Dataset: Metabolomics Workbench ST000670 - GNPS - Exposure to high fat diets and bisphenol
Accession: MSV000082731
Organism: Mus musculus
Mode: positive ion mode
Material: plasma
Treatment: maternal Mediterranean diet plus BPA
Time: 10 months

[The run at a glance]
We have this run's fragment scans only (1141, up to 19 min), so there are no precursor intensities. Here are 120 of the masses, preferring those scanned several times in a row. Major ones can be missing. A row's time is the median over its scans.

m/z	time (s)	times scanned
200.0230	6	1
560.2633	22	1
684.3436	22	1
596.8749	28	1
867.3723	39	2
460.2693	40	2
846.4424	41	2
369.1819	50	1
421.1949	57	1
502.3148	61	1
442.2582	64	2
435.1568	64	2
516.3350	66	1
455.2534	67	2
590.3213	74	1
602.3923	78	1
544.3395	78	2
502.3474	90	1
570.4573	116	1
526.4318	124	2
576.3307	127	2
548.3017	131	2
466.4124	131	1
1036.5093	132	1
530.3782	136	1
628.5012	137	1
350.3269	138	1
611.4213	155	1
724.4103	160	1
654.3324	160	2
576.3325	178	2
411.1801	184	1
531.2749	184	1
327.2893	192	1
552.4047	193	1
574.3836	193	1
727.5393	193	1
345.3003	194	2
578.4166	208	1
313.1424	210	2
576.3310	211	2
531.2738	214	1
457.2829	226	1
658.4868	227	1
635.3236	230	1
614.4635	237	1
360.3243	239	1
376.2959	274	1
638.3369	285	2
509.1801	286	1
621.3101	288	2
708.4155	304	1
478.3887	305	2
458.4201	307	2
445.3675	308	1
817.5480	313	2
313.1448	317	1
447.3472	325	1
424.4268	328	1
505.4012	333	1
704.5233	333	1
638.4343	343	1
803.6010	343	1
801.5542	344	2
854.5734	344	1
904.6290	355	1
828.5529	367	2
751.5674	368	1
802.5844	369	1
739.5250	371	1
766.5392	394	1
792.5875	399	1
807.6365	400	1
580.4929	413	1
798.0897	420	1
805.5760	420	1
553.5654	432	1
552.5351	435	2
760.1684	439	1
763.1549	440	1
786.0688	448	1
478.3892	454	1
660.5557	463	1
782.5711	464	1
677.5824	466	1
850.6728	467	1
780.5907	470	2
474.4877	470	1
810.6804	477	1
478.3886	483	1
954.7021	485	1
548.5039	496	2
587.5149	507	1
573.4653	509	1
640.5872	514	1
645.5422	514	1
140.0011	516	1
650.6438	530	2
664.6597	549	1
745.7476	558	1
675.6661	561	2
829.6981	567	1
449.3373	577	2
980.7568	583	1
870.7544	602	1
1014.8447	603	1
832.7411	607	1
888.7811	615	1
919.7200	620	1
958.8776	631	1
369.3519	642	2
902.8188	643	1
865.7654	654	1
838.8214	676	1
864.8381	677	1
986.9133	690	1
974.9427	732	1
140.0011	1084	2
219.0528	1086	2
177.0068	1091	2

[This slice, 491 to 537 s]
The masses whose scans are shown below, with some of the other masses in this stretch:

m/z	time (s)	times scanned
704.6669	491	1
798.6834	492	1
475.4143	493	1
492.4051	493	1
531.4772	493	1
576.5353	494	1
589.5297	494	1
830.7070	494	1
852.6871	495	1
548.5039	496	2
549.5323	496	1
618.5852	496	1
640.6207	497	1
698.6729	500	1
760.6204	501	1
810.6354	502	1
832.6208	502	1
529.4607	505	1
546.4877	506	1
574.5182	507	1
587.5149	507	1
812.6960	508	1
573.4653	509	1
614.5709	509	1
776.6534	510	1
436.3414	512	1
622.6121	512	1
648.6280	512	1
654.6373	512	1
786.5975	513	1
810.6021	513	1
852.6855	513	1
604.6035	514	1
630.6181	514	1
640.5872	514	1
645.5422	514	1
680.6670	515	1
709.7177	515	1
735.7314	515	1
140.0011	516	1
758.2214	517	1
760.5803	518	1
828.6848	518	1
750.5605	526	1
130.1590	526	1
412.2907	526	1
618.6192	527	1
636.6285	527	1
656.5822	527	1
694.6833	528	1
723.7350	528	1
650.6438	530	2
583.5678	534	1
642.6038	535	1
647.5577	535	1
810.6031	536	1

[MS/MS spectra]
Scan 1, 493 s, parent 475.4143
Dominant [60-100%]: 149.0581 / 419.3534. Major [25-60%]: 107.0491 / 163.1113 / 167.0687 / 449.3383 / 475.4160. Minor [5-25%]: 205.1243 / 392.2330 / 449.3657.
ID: Ion formula C31H55O3+; adduct and structure open. A better scan would help confirm this.

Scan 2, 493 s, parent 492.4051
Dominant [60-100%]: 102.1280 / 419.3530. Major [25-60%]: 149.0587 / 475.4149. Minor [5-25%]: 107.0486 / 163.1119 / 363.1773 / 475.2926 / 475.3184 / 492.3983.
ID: Ion formula probably C30H54NO4+. A better scan would help confirm this.
Peak formulas, by exact mass:
102.1280: C6H16N+
107.0486: C7H7O+
149.0587: C9H9O2+
163.1119: C11H15O+
419.3530: C27H47O3+ loss of C3H7NO

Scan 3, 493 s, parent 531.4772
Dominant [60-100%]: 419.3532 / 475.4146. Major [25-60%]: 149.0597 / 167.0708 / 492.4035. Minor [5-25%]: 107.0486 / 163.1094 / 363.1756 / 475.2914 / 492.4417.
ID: [M+H]+ of C35H62O3; probably Irganox 1076, CCCCCCCCCCCCCCCCCCOC(=O)CCc1cc(C(C)(C)C)c(O)c(C(C)(C)C)c1 or a near isomer. Likely class: Fatty Acyls.
Peak formulas, by exact mass:
107.0486: C7H7O+
149.0597: C9H9O2+
167.0708: C9H11O3+
419.3532: C27H47O3+
475.4146: C31H55O3+ loss of C4H8

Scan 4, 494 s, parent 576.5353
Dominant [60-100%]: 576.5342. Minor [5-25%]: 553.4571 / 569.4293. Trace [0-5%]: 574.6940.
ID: Ion formula probably C37H70NO3+. A better scan would help confirm this.

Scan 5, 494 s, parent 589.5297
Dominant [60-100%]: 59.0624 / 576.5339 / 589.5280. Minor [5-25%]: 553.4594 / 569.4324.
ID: Ion formula C37H69N2O3+; adduct and structure open. This ion alone may not settle the call. Much of the strong signal is not assigned to this ion.

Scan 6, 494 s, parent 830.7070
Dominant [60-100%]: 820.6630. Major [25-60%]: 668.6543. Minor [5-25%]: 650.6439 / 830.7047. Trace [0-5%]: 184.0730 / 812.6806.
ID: Ion formula probably C48H96NO9+.

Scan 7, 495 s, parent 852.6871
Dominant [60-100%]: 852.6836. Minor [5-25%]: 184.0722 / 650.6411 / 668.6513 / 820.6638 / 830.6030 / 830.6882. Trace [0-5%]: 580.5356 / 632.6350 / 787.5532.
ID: Lipid: PC O-42:4 (C50H94NO7P, [M+H]+).
Peak formulas, by exact mass:
184.0722: C5H15NO4P+
632.6350: C42H82NO2+
650.6411: C42H84NO3+
668.6513: C42H86NO4+
852.6836: C50H95NO7P+ precursor

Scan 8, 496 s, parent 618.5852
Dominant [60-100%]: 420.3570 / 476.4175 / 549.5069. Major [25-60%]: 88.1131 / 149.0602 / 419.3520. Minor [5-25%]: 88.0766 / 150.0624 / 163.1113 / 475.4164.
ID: Small ions: 88.1131 C5H14N+, 88.0766 C4H10NO+. No confident formula. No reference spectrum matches.

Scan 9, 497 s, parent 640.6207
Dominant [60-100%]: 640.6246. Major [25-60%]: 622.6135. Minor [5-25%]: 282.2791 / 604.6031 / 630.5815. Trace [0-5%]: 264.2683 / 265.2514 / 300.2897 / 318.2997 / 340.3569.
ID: Tentatively the lipid Cer 40:0;O3 (C40H81NO4, [M+H]+).
Peak formulas, by exact mass:
264.2683: C18H34N+
282.2791: C18H36NO+
300.2897: C18H38NO2+
318.2997: C18H40NO3+
340.3569: C22H46NO+
604.6031: C40H78NO2+ loss of 2 H2O
622.6135: C40H80NO3+ loss of H2O
640.6246: C40H82NO4+ precursor

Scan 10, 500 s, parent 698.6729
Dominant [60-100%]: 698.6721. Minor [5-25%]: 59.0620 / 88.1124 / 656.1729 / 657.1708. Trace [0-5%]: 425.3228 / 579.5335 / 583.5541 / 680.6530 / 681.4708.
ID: Reads as inorganic or metal-containing ion. A better scan would help confirm this.

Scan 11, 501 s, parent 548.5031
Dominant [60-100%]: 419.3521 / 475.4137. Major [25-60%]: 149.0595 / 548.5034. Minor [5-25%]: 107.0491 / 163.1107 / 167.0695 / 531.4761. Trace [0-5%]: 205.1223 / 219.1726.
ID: Appears at about the same time as scan 3, and the two masses fit one molecule, C35H62O3, as [M+H]+ there and [M+NH4]+ here. [M+NH4]+ of C35H62O3; probably Irganox 1076, CCCCCCCCCCCCCCCCCCOC(=O)CCc1cc(C(C)(C)C)c(O)c(C(C)(C)C)c1 or a near isomer. Likely class: Fatty Acyls.
Peak formulas, by exact mass:
107.0491: C7H7O+
149.0595: C9H9O2+
163.1107: C11H15O+
167.0695: C9H11O3+
419.3521: C27H47O3+
475.4137: C31H55O3+ loss of C4H11N
531.4761: C35H63O3+ loss of NH3
548.5034: C35H66NO3+ precursor

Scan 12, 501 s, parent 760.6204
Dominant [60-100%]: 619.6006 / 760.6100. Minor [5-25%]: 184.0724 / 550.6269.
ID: Ion formula probably C43H87NO7P+. Likely class: Glycerophospholipids.
Peak formulas, by exact mass:
184.0724: C5H15NO4P+
550.6269: C38H80N+
619.6006: C41H79O3+

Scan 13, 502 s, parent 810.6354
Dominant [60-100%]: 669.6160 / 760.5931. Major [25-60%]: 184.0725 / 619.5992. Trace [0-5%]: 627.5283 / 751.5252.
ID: Ion formula probably C47H89NO7P+. Likely class: Glycerophospholipids. A better scan would help confirm this.
Peak formulas, by exact mass:
184.0725: C5H15NO4P+
619.5992: C41H79O3+
669.6160: C45H81O3+

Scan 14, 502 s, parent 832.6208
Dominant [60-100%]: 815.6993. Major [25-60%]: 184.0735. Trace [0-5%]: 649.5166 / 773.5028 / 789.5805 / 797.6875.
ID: Ion formula probably C49H87NO7P+.

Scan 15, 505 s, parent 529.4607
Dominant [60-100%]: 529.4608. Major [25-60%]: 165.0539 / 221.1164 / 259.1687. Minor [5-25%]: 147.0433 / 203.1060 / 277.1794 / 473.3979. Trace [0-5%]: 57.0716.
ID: [M+H]+ of C35H60O3; a weak lead is CCCCCCCCCCCCCCCCCCOC(=O)C=Cc1cc(C(C)(C)C)c(O)c(C(C)(C)C)c1 or something close to it. Likely class: Fatty Acyls.
Peak formulas, by exact mass:
147.0433: C9H7O2+
165.0539: C9H9O3+
203.1060: C13H15O2+
221.1164: C13H17O3+
259.1687: C17H23O2+
277.1794: C17H25O3+
473.3979: C31H53O3+ loss of C4H8
529.4608: C35H61O3+ precursor

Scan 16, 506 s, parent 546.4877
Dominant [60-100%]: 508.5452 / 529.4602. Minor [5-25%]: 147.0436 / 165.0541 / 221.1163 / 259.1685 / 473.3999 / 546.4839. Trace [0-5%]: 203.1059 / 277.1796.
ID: Comes out with scan 15, and together they fit one molecule, C35H60O3, as [M+H]+ there and [M+NH4]+ here. That would make the ion C35H64NO3+.
Peak formulas, by exact mass:
147.0436: C9H7O2+
165.0541: C9H9O3+
221.1163: C13H17O3+
259.1685: C17H23O2+
277.1796: C17H25O3+
473.3999: C31H53O3+ loss of C4H11N
529.4602: C35H61O3+ loss of NH3
546.4839: C35H64NO3+ precursor

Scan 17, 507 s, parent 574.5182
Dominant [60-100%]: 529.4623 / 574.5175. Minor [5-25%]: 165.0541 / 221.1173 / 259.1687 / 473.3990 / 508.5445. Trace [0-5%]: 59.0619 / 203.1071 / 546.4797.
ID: Ion C37H68NO3+, likely [M+NH4]+ of C37H64O3; structure open.
Peak formulas, by exact mass:
165.0541: C9H9O3+
203.1071: C13H15O2+
221.1173: C13H17O3+
259.1687: C17H23O2+
473.3990: C31H53O3+
529.4623: C35H61O3+ loss of C2H7N
574.5175: C37H68NO3+ precursor
Candidates for C37H64O3 [M+NH4]+, with the chance of each:
CCCCCCCCCCCCCCCCCCCCOC(=O)C=Cc1cc(C(C)(C)C)c(O)c(C(C)(C)C)c1 (in silico), p=20%
something else, p=80%

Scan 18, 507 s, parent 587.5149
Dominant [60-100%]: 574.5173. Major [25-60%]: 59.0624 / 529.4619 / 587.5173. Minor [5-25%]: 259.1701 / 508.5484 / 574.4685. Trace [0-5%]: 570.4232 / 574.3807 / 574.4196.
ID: Ion formula C37H67N2O3+; adduct and structure open. This ion alone may not settle the call. Much of the strong signal is not assigned to this ion.

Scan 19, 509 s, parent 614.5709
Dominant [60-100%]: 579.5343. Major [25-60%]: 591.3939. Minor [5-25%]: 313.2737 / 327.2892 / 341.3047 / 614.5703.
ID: Ion formula probably C37H76NO5+.
Peak formulas, by exact mass:
313.2737: C19H37O3+
327.2892: C20H39O3+
341.3047: C21H41O3+
579.5343: C37H71O4+ loss of H2O + NH3
614.5703: C37H76NO5+ precursor

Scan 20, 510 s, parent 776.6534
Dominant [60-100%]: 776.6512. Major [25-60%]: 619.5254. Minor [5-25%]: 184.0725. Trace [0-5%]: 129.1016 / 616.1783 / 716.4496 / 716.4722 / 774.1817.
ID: Tentatively the lipid PC O-36:0 (C44H90NO7P, [M+H]+).
Peak formulas, by exact mass:
184.0725: C5H15NO4P+
776.6512: C44H91NO7P+ precursor

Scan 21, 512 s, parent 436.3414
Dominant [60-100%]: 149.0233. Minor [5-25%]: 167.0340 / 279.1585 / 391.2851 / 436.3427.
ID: Ion C26H46NO4+, likely [M+NH4]+ of C26H42O4; structure open. Likely class: Benzene and substituted derivatives. A better scan would help confirm this.
Peak formulas, by exact mass:
149.0233: C8H5O3+
167.0340: C8H7O4+
279.1585: C16H23O4+
391.2851: C24H39O4+ loss of C2H7N
436.3427: C26H46NO4+ precursor

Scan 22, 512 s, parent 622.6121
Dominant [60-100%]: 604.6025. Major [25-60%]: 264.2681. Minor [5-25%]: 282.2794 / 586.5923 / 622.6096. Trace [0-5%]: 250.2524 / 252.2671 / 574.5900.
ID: Lipid: Cer 18:1;O2/22:0 (C40H79NO3, [M+H]+). Double-bond positions are not determined.
Peak formulas, by exact mass:
264.2681: C18H34N+
282.2794: C18H36NO+
586.5923: C40H76NO+ loss of 2 H2O
604.6025: C40H78NO2+ loss of H2O
622.6096: C40H80NO3+ precursor

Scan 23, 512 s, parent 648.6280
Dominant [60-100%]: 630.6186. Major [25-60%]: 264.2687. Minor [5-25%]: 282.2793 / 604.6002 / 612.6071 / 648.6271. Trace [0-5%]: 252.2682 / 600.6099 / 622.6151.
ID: Cer 18:1;O2/24:1, C42H81NO3, [M+H]+; ceramide by its class-specific fragments.
Peak formulas, by exact mass:
264.2687: C18H34N+
282.2793: C18H36NO+
604.6002: C40H78NO2+ loss of C2H4O
612.6071: C42H78NO+ loss of 2 H2O
630.6186: C42H80NO2+ loss of H2O
648.6271: C42H82NO3+ precursor

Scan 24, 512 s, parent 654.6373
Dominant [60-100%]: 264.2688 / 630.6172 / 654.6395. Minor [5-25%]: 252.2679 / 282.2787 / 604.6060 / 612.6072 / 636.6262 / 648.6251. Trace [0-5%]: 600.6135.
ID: Ion formula probably C41H84NO4+.

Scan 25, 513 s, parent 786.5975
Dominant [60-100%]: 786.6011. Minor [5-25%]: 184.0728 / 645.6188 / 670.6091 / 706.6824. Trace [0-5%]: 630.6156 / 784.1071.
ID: Lipid: PC 36:2 (C44H84NO8P, [M+H]+).
Peak formulas, by exact mass:
184.0728: C5H15NO4P+
630.6156: C42H80NO2+
645.6188: C43H81O3+
786.6011: C44H85NO8P+ precursor

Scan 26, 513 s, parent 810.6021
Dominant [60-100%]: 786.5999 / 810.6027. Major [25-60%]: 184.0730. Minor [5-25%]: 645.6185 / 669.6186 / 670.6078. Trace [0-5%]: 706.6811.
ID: Ion formula probably C46H85NO8P+.

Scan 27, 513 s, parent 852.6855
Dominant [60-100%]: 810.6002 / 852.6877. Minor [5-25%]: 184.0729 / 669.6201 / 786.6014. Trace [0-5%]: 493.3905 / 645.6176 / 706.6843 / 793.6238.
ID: Ion formula probably C50H95NO7P+. A better scan would help confirm this.

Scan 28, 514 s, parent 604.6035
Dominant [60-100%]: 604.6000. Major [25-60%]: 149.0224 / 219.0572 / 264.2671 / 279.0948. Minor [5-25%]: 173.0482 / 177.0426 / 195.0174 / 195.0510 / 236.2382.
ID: Ion formula probably C40H78NO2+.

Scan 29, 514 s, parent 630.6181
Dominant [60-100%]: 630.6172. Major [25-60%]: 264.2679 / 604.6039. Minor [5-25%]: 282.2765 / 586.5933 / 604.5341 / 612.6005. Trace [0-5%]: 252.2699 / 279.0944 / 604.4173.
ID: Elutes with scan 23, and the two masses fit one molecule, C42H81NO3, as [M+H]+ there and [M+H-H2O]+ here. The ion is then C42H80NO2+.
Peak formulas, by exact mass:
252.2699: C17H34N+
264.2679: C18H34N+
586.5933: C40H76NO+ loss of C2H4O
604.6039: C40H78NO2+ loss of C2H2
630.6172: C42H80NO2+ precursor

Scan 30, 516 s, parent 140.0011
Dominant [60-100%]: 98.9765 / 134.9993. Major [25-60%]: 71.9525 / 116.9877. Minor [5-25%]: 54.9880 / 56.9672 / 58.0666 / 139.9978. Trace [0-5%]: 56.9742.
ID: Reads as inorganic or metal-containing ion.

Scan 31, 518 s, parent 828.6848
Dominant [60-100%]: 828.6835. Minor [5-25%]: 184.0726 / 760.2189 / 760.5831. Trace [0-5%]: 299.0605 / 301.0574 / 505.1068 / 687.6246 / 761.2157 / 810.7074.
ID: [M+H]+ of PC O-40:2, C48H94NO7P (rule-based lipid annotation). Only the total of carbons and double bonds is known.
Peak formulas, by exact mass:
184.0726: C5H15NO4P+
828.6835: C48H95NO7P+ precursor

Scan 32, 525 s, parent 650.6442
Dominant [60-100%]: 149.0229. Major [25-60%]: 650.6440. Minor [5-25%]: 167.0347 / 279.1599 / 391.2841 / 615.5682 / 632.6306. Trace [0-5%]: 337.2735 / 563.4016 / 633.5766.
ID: Ion formula probably C42H84NO3+.

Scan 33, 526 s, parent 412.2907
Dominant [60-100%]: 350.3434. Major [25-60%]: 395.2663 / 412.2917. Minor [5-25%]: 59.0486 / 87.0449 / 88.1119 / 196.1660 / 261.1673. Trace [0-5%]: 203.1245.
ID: Small ions: 88.1119 C5H14N+, 87.0449 C4H7O2+, 59.0486 C3H7O+. No confident formula. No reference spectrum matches.

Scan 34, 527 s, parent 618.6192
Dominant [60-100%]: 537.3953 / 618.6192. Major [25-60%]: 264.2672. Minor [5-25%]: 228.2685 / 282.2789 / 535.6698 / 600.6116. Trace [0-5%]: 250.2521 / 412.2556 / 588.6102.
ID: Ion formula probably C41H80NO2+.

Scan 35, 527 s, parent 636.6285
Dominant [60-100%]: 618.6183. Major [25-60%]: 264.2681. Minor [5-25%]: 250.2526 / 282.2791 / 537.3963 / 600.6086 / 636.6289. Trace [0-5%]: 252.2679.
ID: The fragments point to ceramide: Cer 18:1;O2/23:0, C41H81NO3, [M+H]+.
Peak formulas, by exact mass:
250.2526: C17H32N+
264.2681: C18H34N+
282.2791: C18H36NO+
600.6086: C41H78NO+ loss of 2 H2O
618.6183: C41H80NO2+ loss of H2O
636.6289: C41H82NO3+ precursor

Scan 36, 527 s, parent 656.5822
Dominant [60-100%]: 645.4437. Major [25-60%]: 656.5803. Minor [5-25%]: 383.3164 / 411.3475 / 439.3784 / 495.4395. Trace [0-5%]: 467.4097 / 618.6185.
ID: Ion formula C39H78NO6+; adduct and structure open. Much of the strong signal is not assigned to this ion.

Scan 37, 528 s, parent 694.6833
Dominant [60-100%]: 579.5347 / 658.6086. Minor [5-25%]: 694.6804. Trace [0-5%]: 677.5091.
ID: Reads as inorganic or metal-containing ion.

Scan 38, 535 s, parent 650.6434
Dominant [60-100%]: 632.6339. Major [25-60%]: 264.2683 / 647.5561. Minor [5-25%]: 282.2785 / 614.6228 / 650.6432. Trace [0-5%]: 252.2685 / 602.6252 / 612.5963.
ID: Level 3: Cer 18:1;O2/24:0 | C42H83NO3 | [M+H]+.
Peak formulas, by exact mass:
264.2683: C18H34N+
282.2785: C18H36NO+
614.6228: C42H80NO+ loss of 2 H2O
632.6339: C42H82NO2+ loss of H2O
650.6432: C42H84NO3+ precursor

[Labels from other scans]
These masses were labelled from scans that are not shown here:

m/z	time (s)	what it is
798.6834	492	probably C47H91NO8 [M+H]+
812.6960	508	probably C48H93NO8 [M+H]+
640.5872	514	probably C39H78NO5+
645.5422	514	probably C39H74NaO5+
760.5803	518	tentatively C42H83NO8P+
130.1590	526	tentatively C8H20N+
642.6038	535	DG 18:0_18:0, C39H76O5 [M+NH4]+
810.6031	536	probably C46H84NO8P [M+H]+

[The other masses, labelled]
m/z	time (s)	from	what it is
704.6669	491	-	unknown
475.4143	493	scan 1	probably C31H55O3+
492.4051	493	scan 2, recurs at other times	tentatively C30H54NO4+ (perhaps background, or a peak's tail)
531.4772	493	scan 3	likely Irganox 1076 or an isomer, C35H62O3 [M+H]+, usually a lab contaminant
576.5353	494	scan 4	tentatively C37H70NO3+
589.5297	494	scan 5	probably C37H69N2O3+ (the spectrum may be mixed)
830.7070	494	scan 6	tentatively C48H96NO9+
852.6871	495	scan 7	PC O-42:4, C50H94NO7P [M+H]+
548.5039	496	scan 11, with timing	probably [M+NH4]+ of the molecule that gives 531.4772 (likely Irganox 1076 or an isomer), usually a lab contaminant
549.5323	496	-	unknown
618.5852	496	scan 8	unknown
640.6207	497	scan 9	tentatively Cer 40:0;O3, C40H81NO4 [M+H]+
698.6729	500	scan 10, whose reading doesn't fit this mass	unknown
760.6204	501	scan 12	tentatively C43H87NO7P+
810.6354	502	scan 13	tentatively C47H89NO7P+
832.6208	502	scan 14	tentatively C49H87NO7P+
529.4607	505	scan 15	tentatively CCCCCCCCCCCCCCCCCCOC(=O)C=Cc1cc(C(C)(C)C)c(O)c(C(C)(C)C)c1 or an isomer, C35H60O3 [M+H]+, usually a lab contaminant
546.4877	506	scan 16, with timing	probably [M+NH4]+ of the molecule that gives 529.4607 (C35H60O3), usually a lab contaminant
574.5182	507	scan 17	probably C37H64O3 [M+NH4]+
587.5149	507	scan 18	probably C37H67N2O3+ (the spectrum may be mixed)
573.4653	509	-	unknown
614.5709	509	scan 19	tentatively C37H76NO5+
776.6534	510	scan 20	tentatively PC O-36:0, C44H90NO7P [M+H]+
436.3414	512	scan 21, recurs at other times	probably C26H42O4 [M+NH4]+ (perhaps background, or a peak's tail)
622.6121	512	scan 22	Cer 18:1;O2/22:0, C40H79NO3 [M+H]+
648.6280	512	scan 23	Cer 18:1;O2/24:1, C42H81NO3 [M+H]+
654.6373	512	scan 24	tentatively C41H84NO4+
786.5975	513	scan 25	PC 36:2, C44H84NO8P [M+H]+
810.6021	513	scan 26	tentatively C46H85NO8P+
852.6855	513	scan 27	tentatively C50H95NO7P+
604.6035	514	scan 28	tentatively C40H78NO2+
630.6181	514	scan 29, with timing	probably [M+H-H2O]+ of the molecule that gives 648.6280 (Cer 18:1;O2/24:1)
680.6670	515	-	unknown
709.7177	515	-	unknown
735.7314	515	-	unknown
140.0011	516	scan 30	probably an inorganic or metal-containing ion
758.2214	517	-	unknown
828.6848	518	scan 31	PC O-40:2, C48H94NO7P [M+H]+
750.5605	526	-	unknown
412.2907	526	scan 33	unknown
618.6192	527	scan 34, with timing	probably [M+H-H2O]+ of the molecule that gives 636.6285 (Cer 18:1;O2/23:0)
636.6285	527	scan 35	Cer 18:1;O2/23:0, C41H81NO3 [M+H]+
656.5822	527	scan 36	probably C39H78NO6+ (the spectrum may be mixed)
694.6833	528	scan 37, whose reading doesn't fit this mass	unknown
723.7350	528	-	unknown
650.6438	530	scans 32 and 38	Cer 18:1;O2/24:0, C42H83NO3 [M+H]+
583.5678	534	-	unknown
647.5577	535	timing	probably [M+Na]+ of the molecule that gives 642.6038 (DG 18:0_18:0)

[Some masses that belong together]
- At 493 s, 2 masses probably come from one molecule, likely Irganox 1076 or an isomer (C35H62O3), usually a lab contaminant: 531.4772 [M+H]+ and 548.5039 [M+NH4]+.
- At 505 s, 2 masses probably come from one molecule, tentatively CCCCCCCCCCCCCCCCCCOC(=O)C=Cc1cc(C(C)(C)C)c(O)c(C(C)(C)C)c1 or an isomer (C35H60O3), usually a lab contaminant: 529.4607 [M+H]+ and 546.4877 [M+NH4]+.
- At 512 s, 2 masses probably come from one molecule, Cer 18:1;O2/24:1 (C42H81NO3): 648.6280 [M+H]+ and 630.6181 [M+H-H2O]+.
- At 527 s, 2 masses probably come from one molecule, Cer 18:1;O2/23:0 (C41H81NO3): 636.6285 [M+H]+ and 618.6192 [M+H-H2O]+.
- At 535 s, 2 masses probably come from one molecule, DG 18:0_18:0 (C39H76O5): 642.6038 [M+NH4]+ and 647.5577 [M+Na]+.